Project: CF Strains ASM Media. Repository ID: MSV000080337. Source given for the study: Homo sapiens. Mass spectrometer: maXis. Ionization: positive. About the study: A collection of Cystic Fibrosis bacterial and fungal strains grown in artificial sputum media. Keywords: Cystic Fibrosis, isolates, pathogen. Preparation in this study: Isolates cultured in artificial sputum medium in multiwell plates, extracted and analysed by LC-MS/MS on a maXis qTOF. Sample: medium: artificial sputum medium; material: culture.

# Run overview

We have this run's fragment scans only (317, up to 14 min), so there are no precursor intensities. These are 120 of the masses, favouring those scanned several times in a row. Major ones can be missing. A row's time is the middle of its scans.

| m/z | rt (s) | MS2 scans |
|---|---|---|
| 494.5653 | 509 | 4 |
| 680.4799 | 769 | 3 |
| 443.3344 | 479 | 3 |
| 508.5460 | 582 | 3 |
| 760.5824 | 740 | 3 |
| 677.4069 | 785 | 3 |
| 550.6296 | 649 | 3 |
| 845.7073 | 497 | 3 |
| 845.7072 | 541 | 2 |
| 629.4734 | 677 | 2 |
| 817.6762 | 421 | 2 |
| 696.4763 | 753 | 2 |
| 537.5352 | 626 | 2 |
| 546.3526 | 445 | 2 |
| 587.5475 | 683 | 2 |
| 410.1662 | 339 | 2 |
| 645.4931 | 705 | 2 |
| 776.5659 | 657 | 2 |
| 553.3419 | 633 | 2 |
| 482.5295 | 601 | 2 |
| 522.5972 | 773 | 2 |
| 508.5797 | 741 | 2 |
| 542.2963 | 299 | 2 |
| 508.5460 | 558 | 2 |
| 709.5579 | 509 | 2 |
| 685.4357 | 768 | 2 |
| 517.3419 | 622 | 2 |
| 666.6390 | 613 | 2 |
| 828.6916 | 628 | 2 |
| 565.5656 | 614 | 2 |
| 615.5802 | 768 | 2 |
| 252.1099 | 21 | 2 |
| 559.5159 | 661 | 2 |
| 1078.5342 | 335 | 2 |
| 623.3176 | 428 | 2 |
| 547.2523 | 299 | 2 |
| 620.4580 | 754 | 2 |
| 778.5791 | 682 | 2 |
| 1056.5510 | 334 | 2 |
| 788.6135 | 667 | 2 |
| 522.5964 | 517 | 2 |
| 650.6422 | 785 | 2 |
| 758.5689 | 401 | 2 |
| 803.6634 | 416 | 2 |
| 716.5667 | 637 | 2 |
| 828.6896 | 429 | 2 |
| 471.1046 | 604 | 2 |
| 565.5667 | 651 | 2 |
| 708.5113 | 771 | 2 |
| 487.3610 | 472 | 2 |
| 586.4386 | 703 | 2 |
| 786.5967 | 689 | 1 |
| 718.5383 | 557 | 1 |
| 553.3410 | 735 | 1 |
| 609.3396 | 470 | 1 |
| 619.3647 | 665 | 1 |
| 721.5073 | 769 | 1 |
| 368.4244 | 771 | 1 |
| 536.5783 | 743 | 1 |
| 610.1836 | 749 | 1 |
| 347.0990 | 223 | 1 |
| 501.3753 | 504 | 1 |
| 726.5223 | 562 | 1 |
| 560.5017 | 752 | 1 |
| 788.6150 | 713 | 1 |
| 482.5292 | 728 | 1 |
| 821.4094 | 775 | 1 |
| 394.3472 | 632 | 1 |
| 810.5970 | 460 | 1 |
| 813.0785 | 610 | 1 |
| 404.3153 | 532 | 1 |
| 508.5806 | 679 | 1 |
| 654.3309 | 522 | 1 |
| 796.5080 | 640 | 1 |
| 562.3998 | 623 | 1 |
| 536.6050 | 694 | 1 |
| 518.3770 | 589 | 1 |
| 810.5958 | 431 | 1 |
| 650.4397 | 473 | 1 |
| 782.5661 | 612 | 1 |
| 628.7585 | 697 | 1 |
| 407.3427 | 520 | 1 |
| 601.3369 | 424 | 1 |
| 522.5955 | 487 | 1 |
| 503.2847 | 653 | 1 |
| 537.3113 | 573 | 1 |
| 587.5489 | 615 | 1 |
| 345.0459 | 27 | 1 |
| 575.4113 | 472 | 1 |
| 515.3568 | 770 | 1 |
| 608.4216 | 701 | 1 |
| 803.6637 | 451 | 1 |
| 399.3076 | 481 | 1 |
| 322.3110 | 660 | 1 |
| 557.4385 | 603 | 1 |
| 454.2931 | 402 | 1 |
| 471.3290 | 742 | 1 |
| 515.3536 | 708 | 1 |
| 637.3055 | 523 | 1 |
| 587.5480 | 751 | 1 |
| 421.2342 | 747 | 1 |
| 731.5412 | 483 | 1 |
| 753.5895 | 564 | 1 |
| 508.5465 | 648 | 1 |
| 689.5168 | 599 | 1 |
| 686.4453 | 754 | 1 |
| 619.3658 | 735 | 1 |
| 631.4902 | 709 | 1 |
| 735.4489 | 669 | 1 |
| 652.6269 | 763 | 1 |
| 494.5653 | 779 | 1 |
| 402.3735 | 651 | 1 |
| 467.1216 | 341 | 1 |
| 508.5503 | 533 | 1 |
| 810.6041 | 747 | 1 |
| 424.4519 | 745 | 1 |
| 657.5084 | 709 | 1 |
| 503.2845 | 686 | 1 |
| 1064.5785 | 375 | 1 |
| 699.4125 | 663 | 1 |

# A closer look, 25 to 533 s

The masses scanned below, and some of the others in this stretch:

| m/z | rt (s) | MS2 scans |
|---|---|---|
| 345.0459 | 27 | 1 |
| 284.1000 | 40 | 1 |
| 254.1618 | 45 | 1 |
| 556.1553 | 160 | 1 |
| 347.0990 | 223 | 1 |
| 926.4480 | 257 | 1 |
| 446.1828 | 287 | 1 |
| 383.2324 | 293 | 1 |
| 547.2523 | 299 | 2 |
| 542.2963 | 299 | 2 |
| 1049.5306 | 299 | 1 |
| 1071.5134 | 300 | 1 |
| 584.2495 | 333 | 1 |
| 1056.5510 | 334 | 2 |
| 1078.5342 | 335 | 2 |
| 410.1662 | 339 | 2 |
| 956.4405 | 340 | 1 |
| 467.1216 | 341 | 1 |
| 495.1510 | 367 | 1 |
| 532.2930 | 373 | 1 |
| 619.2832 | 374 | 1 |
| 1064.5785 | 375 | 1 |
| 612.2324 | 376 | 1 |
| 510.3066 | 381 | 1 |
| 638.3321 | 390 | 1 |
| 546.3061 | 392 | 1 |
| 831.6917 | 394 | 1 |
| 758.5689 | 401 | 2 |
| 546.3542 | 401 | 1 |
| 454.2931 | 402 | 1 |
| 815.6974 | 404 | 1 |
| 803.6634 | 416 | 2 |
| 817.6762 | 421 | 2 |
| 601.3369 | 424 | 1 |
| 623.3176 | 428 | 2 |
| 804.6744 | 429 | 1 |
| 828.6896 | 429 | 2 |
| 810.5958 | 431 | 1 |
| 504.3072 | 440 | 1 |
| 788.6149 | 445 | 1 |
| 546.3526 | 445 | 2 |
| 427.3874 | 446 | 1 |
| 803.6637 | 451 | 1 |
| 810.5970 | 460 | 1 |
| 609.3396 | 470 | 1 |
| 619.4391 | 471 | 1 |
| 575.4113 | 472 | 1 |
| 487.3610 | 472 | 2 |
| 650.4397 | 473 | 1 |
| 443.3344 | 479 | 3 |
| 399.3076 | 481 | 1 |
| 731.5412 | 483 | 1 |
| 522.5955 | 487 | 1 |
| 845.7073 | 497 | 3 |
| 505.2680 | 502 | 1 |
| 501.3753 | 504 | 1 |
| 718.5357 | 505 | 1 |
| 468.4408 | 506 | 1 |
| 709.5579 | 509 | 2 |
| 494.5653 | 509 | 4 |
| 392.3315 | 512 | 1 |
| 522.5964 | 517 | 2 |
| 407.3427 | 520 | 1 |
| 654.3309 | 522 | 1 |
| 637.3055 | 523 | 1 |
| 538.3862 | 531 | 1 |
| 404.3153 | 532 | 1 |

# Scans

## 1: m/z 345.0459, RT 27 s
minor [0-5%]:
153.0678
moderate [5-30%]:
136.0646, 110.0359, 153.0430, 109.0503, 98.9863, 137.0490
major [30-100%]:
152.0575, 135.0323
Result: Candidate ion formulas, none certain: C10H15N2NaO8P+ 0.10.

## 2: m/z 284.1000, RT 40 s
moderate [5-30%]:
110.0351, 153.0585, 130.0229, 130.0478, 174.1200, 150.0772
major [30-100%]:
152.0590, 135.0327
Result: Likely formula C10H13N5O5 ([M+H]+, ion C10H14N5O5+). (p = 0.95). Class: Purine nucleosides.
Candidates for C10H13N5O5 [M+H]+, with the chance of each:
0.41 Guanosine, Nc1nc2c(ncn2C2OC(CO)C(O)C2O)c(=O)[nH]1
0.59 not listed
Fragment ions:
110.0351 C4H4N3O+

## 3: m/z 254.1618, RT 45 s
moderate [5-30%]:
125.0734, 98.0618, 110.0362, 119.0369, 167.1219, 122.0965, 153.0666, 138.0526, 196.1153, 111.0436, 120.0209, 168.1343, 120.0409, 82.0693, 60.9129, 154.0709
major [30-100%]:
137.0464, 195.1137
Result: Tentatively Verpacamide A, NC(N)=NCCCC1NC(=O)C2CCCN2C1=O or a related isomer (C11H19N5O2, [M+H]+). (p = 0.62). Class: Carboxylic acids and derivatives. A better scan would help confirm this.
Fragment ions:
195.1137 C10H15N2O2+ loss of CH5N3
153.0666 C7H9N2O2+
137.0464 C5H5N4O+
122.0965 C8H12N+
111.0436 C6H7O2+

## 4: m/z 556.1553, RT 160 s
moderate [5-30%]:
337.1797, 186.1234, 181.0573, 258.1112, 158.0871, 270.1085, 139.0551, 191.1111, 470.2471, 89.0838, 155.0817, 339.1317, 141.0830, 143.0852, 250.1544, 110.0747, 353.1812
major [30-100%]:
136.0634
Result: Best ion formula, uncertain: C20H27N7O10P+. A better scan would help confirm this. (p = 0.73).
Candidates for C20H26N7O10P [M+H]+, with the chance of each:
0.24 Cc1cn(C2CC(OP(=O)(O)OCC3OC(n4cnc5c(N)ncnc54)CC3O)C(CO)O2)c(=O)[nH]c1=O
0.03 Cc1cn(C2CC(O)C(COP(=O)(O)OCC3OC(n4cnc5c(N)ncnc54)CC3O)O2)c(=O)[nH]c1=O
0.73 not listed
Fragment ions:
353.1812 C16H25N4O5+
143.0852 C11H11+
139.0551 C11H7+

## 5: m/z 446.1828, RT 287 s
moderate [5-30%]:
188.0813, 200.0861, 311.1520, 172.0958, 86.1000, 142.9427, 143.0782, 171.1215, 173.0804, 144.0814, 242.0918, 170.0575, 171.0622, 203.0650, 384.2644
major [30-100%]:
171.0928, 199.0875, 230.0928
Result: [M+H]+ of C24H23N5O4. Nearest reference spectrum Fumiquinazoline a, CC1NC2N(C1=O)c1ccccc1C2(O)CC1C(=O)NC(C)c2nc3ccccc3c(=O)n21; the fit is partial, so an isomer is as likely. (Organoheterocyclic compounds > Diazanaphthalenes).
Fragment ions:
242.0918 C13H12N3O2+
230.0928 C12H12N3O2+
199.0875 C12H11N2O+
188.0813 C10H10N3O+
171.0928 C11H11N2+
144.0814 C10H10N+

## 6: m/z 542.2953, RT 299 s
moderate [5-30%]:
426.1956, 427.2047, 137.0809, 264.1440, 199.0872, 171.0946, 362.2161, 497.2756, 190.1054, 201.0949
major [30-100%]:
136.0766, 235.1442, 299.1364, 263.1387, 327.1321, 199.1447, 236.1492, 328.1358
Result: Neutral losses: CH3NO to 497.2756. By mass alone: 136.0766 C8H10NO+. Often a marker: 136.0766 (tyrosine immonium); isomers are possible.

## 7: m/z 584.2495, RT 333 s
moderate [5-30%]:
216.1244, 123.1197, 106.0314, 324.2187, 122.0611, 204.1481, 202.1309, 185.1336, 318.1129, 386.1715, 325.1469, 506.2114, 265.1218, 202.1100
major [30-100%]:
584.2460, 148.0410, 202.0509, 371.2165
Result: Composition C31H38NO10+; not identified further.

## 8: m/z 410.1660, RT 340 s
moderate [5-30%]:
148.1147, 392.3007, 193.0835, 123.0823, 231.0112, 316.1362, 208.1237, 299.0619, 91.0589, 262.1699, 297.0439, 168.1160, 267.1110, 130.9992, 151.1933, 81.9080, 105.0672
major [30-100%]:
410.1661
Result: Best ion formula, uncertain: C22H26NaO6+. What was isolated is the M+1 isotope of that ion.

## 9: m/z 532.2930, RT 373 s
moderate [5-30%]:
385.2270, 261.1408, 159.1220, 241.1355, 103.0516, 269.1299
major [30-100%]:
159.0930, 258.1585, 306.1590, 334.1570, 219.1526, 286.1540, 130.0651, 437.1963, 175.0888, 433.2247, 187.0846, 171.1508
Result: Best ion formula, uncertain: C30H38N5O4+. (p = 0.58).
Fragment ions:
437.1963 C27H25N4O2+
433.2247 C25H29N4O3+ loss of C5H9NO
385.2270 C26H29N2O+
334.1570 C20H20N3O2+
306.1590 C19H20N3O+
286.1540 C16H20N3O2+
269.1299 C16H17N2O2+
261.1408 C18H17N2+
258.1585 C15H20N3O+
241.1355 C15H17N2O+
159.0930 C10H11N2+
130.0651 C9H8N+
103.0516 C3H7N2O2+

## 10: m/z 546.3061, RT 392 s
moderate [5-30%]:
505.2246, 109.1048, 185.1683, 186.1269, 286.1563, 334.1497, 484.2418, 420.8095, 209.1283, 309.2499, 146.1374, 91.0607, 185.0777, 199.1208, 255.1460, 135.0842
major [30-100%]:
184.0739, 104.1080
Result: By mass alone: 104.1080 C5H14NO+. Often a marker: 104.1080 (choline); isomers are possible.

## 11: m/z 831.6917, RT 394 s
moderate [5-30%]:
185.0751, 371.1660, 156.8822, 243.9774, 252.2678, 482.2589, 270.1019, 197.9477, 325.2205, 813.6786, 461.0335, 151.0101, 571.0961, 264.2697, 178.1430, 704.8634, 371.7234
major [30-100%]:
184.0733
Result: Best ion formula, uncertain: C47H96N2O7P+. A better scan would help confirm this. (p = 0.72).
Fragment ions:
813.6786 C47H94N2O6P+ loss of H2O
264.2697 C18H34N+
252.2678 C17H34N+
184.0733 C5H15NO4P+
178.1430 C8H20NO3+

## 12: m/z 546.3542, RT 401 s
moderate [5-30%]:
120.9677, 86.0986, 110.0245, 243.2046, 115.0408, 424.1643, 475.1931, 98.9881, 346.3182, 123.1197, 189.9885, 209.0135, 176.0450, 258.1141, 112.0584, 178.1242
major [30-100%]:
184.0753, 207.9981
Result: Best ion formula, uncertain: C28H53NO7P+. A better scan would help confirm this. (p = 0.87).
Fragment ions:
258.1141 C15H16NO3+
189.9885 C5H5NO5P+
184.0753 C12H10NO+
178.1242 C11H16NO+
120.9677 C2H2O4P+
110.0245 C5H4NO2+

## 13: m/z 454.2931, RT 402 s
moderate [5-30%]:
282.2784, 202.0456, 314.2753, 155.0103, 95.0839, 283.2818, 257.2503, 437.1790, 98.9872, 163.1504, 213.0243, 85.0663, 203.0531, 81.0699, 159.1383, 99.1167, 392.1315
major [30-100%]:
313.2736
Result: Lipid: LPE 16:0 (C21H44NO7P, [M+H]+). The spectrum gives chain length, not branching or attachment site.
Fragment ions:
313.2736 C19H37O3+
282.2784 C18H36NO+
159.1383 C9H19O2+
155.0103 C3H8O5P+
99.1167 C7H15+
81.0699 C6H9+

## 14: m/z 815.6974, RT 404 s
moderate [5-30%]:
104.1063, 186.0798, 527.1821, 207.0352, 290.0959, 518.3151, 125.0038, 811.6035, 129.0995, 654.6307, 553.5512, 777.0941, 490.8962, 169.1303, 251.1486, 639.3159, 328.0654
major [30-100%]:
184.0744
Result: Lipid: SM 42:1;O2 (C47H95N2O6P, [M+H]+).
Fragment ions:
104.1063 C5H14NO+

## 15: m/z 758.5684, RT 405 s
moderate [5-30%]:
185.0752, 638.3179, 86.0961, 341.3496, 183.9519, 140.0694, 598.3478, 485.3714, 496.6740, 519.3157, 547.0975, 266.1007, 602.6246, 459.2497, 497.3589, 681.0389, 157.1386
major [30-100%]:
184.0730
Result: [M+H]+ of PC 34:2, C42H80NO8P (rule-based lipid annotation). Sum composition; the individual chains are not resolved.
Fragment ions:
602.6246 C41H80NO+
497.3589 C25H54O7P+
459.2497 C23H40O7P+
266.1007 C13H16NO5+
184.0730 C5H15NO4P+
140.0694 C7H10NO2+
86.0961 C5H12N+

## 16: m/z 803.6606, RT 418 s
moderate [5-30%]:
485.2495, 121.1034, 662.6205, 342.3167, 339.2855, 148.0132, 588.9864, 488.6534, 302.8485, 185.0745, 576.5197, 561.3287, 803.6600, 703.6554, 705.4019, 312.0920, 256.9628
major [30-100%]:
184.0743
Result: Best ion formula, uncertain: C45H92N2O7P+.
Fragment ions:
803.6600 C45H92N2O7P+ precursor
662.6205 C39H85NO4P+
342.3167 C24H40N+

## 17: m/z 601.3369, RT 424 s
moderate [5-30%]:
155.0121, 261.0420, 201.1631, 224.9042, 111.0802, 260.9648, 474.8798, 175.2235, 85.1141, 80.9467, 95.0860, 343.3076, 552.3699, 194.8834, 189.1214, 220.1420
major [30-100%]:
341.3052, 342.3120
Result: A weak lead: LPI 18:0, C27H53O12P, [M+H]+. (p = 0.61).
Fragment ions:
341.3052 C21H41O3+
260.9648 C4H6O11P+
201.1631 C15H21+
111.0802 C7H11O+
95.0860 C7H11+

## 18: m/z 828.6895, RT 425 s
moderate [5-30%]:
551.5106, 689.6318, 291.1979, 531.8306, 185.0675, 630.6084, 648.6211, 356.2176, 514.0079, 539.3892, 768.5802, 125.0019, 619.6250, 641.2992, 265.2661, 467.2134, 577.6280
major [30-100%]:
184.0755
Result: A weak lead: PC O-40:2, C48H94NO7P, [M+H]+. A better scan would help confirm this. (p = 0.57).
Fragment ions:
577.6280 C40H81O+
356.2176 C15H35NO6P+
184.0755 C12H10NO+

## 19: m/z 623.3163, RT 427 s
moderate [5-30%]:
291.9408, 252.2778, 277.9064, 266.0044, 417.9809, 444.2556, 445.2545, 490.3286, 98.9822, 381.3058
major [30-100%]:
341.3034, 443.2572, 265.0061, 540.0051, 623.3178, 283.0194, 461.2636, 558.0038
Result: Elutes with scan 17, and the two masses fit one molecule, C27H53O12P, as [M+H]+ there and [M+Na]+ here. That would make the ion C27H53NaO12P+.

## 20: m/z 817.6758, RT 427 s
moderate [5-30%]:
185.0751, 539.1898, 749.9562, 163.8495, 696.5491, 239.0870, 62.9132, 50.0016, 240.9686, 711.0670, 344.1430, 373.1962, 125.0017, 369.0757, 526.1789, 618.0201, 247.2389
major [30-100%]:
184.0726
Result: A weak lead: PC O-38:2, C46H90NO7P, [M+NH4]+. A better scan would help confirm this. (p = 0.69).
Fragment ions:
247.2389 C13H31N2O2+
184.0726 C5H15NO4P+
50.0016 C3N+

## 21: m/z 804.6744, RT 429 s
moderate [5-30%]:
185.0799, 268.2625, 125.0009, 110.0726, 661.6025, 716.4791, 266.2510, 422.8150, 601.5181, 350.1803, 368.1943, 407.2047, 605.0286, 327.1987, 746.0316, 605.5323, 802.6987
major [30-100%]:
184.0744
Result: Best ion formula, uncertain: C45H92N2O7P+.

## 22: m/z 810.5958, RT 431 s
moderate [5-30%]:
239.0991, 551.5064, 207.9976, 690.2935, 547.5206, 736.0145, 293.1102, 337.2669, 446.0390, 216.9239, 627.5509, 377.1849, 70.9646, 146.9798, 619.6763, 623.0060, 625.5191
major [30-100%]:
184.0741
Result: Likely formula C46H84NO8P ([M+H]+, ion C46H85NO8P+). (p = 0.75).
Fragment ions:
377.1849 C21H30O4P+
184.0741 C5H15NO4P+

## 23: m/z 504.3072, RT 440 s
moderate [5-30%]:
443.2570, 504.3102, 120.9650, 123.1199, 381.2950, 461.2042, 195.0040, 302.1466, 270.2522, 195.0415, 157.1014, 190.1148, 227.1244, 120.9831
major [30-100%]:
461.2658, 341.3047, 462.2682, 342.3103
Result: Likely the lipid LPE 18:0 (C23H48NO7P, [M+Na]+). (p = 0.82).
Fragment ions:
504.3102 C23H48NNaO7P+ precursor
461.2658 C21H43NaO7P+ loss of C2H5N
443.2570 C21H41NaO6P+ loss of C2H7NO
381.2950 C21H42NaO4+
341.3047 C21H41O3+
227.1244 C10H20NaO4+
157.1014 C12H13+

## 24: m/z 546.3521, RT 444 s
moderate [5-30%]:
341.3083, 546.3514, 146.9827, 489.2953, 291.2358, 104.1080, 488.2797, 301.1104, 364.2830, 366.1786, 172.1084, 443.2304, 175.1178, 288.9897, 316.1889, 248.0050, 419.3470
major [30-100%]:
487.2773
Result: A weak lead: LPC 18:0, C26H54NO7P, [M+Na]+. (p = 0.69).
Fragment ions:
546.3514 C26H54NNaO7P+ precursor
489.2953 C23H47NaO7P+ loss of C3H7N
487.2773 C23H45NaO7P+ loss of C3H9N
419.3470 C25H48NaO3+
364.2830 C20H39NNaO3+
316.1889 C12H31NO6P+
146.9827 C2H5NaO4P+
104.1080 C5H14NO+

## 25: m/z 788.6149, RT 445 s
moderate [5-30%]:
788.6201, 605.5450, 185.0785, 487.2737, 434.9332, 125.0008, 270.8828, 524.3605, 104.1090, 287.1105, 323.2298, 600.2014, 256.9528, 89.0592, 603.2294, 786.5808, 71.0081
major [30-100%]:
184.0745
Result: Fragments are those of a phosphatidylcholine. Mass fits PC 36:1, C44H86NO8P, as [M+H]+.
Fragment ions:
788.6201 C44H87NO8P+ precursor
125.0008 C2H6O4P+

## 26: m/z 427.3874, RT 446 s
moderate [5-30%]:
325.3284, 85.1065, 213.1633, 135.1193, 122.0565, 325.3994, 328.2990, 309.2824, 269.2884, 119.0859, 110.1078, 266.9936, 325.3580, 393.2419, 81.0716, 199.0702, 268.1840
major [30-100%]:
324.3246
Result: Likely formula C25H50N2O3 ([M+H]+, ion C25H51N2O3+). A better scan would help confirm this. (p = 0.88).
Candidates for C25H50N2O3 [M+H]+, with the chance of each:
0.35 carboxymethyl-dimethyl-[3-(octadecanoylamino)propyl]azanium, CCCCCCCCCCCCCCCCCC(=O)NCCC[N+](C)(C)CC(=O)[O-]
0.07 CC(C)CCCCCCCCCCCCCCC(=O)NCCC[N+](C)(C)CC(=O)[O-]
0.58 not listed
Fragment ions:
328.2990 C23H38N+
325.3580 C21H45N2+
324.3246 C21H42NO+
213.1633 C16H21+
119.0859 C9H11+

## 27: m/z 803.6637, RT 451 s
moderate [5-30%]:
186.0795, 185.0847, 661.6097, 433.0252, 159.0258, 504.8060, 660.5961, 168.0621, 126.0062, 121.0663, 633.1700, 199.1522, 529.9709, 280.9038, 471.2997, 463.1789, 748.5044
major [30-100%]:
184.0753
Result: Best ion formula, uncertain: C45H92N2O7P+.
Fragment ions:
660.5961 C42H78NO4+
184.0753 C12H10NO+

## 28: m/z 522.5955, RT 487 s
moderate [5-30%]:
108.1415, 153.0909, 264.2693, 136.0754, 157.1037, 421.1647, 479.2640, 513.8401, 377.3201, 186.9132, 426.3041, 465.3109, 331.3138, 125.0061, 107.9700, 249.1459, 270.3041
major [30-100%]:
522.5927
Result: Best ion formula, uncertain: C36H76N+. A better scan would help confirm this.

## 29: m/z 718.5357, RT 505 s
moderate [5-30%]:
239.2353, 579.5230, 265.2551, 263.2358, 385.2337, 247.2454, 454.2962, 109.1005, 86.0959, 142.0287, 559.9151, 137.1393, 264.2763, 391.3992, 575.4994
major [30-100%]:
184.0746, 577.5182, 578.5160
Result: Composition C39H77NO8P+; not identified further. (p = 0.96). Class: Glycerophospholipids.
Fragment ions:
578.5160 C36H68NO4+
577.5182 C37H69O4+
454.2962 C21H45NO7P+
385.2337 C17H38O7P+
263.2358 C18H31O+
239.2353 C16H31O+
109.1005 C8H13+
86.0959 C5H12N+

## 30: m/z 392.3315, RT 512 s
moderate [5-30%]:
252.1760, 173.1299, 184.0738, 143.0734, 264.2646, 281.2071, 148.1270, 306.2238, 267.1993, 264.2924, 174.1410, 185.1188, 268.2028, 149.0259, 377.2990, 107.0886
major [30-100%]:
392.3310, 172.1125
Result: By mass alone: 172.1125 C12H14N+.

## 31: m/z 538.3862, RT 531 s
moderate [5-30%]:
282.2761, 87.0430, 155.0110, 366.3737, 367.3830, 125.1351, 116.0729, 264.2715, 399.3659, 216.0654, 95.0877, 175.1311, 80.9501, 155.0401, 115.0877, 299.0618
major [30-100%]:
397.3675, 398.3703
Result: LPE 22:0, C27H56NO7P, [M+H]+; lysophosphatidylethanolamine by its class-specific fragments. Branching and the place of the chain on the backbone are not determined.
Fragment ions:
397.3675 C25H49O3+
366.3737 C24H48NO+
155.0110 C3H8O5P+
87.0430 C4H7O2+

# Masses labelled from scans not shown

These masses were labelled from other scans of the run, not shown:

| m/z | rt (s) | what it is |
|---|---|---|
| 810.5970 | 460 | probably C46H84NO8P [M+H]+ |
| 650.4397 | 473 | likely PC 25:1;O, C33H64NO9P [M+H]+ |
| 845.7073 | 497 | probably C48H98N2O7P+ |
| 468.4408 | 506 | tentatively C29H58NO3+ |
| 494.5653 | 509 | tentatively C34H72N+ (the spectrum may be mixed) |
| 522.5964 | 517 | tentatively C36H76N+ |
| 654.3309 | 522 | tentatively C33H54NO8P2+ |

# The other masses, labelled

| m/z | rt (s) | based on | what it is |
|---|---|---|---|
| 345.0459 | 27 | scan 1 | unknown |
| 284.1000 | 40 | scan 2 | probably C10H13N5O5 [M+H]+ |
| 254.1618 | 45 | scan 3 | tentatively Verpacamide A or an isomer, C11H19N5O2 [M+H]+ |
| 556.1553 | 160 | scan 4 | tentatively C20H27N7O10P+ |
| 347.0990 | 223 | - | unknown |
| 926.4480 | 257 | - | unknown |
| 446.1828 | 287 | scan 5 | tentatively Fumiquinazoline a or an isomer, C24H23N5O4 [M+H]+ |
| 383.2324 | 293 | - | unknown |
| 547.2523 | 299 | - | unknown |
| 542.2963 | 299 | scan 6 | unknown |
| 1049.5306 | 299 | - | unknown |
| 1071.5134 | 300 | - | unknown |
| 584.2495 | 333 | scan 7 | probably C31H38NO10+ |
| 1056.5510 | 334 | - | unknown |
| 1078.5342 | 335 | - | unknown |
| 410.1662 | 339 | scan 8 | perhaps an isotope peak of C22H26NaO6+ |
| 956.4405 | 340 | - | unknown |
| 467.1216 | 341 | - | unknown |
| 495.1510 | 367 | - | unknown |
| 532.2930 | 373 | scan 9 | tentatively C30H38N5O4+ |
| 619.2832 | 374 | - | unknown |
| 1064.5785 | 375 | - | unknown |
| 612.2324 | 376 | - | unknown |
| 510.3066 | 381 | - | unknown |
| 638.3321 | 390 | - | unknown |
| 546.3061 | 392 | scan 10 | unknown |
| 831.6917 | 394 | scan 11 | tentatively C47H96N2O7P+ |
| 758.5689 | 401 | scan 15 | PC 34:2, C42H80NO8P [M+H]+ |
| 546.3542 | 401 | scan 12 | tentatively C28H53NO7P+ |
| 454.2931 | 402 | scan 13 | LPE 16:0, C21H44NO7P [M+H]+ |
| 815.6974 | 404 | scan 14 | SM 42:1;O2, C47H95N2O6P [M+H]+ |
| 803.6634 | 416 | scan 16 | tentatively C45H92N2O7P+ |
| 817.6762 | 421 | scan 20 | tentatively PC O-38:2, C46H90NO7P [M+NH4]+ |
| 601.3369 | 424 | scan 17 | tentatively LPI 18:0, C27H53O12P [M+H]+ |
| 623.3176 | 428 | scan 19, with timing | probably [M+Na]+ of the molecule that gives 601.3369 (tentatively LPI 18:0) |
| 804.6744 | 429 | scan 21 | perhaps an isotope peak of C45H92N2O7P+ |
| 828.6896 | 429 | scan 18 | tentatively PC O-40:2, C48H94NO7P [M+H]+ |
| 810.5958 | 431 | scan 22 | probably C46H84NO8P [M+H]+ |
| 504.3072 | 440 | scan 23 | likely LPE 18:0, C23H48NO7P [M+Na]+ |
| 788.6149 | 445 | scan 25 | PC 36:1, C44H86NO8P [M+H]+ |
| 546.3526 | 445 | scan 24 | tentatively LPC 18:0, C26H54NO7P [M+Na]+ |
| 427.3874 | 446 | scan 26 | probably C25H50N2O3 [M+H]+ |
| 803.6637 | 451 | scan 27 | tentatively C45H92N2O7P+ |
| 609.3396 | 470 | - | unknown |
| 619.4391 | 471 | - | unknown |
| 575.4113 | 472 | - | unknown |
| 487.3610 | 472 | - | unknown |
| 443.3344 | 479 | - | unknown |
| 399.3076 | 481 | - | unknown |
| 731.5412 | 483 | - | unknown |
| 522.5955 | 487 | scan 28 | tentatively C36H76N+ |
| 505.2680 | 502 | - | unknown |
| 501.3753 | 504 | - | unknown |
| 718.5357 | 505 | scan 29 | C39H77NO8P+ |
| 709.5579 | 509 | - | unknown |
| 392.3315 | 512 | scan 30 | unknown |
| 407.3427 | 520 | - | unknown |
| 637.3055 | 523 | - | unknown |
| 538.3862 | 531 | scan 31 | LPE 22:0, C27H56NO7P [M+H]+ |
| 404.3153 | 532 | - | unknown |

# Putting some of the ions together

- At 424 s, 2 masses probably come from one molecule, tentatively LPI 18:0 (C27H53O12P): 601.3369 [M+H]+ and 623.3176 [M+Na]+.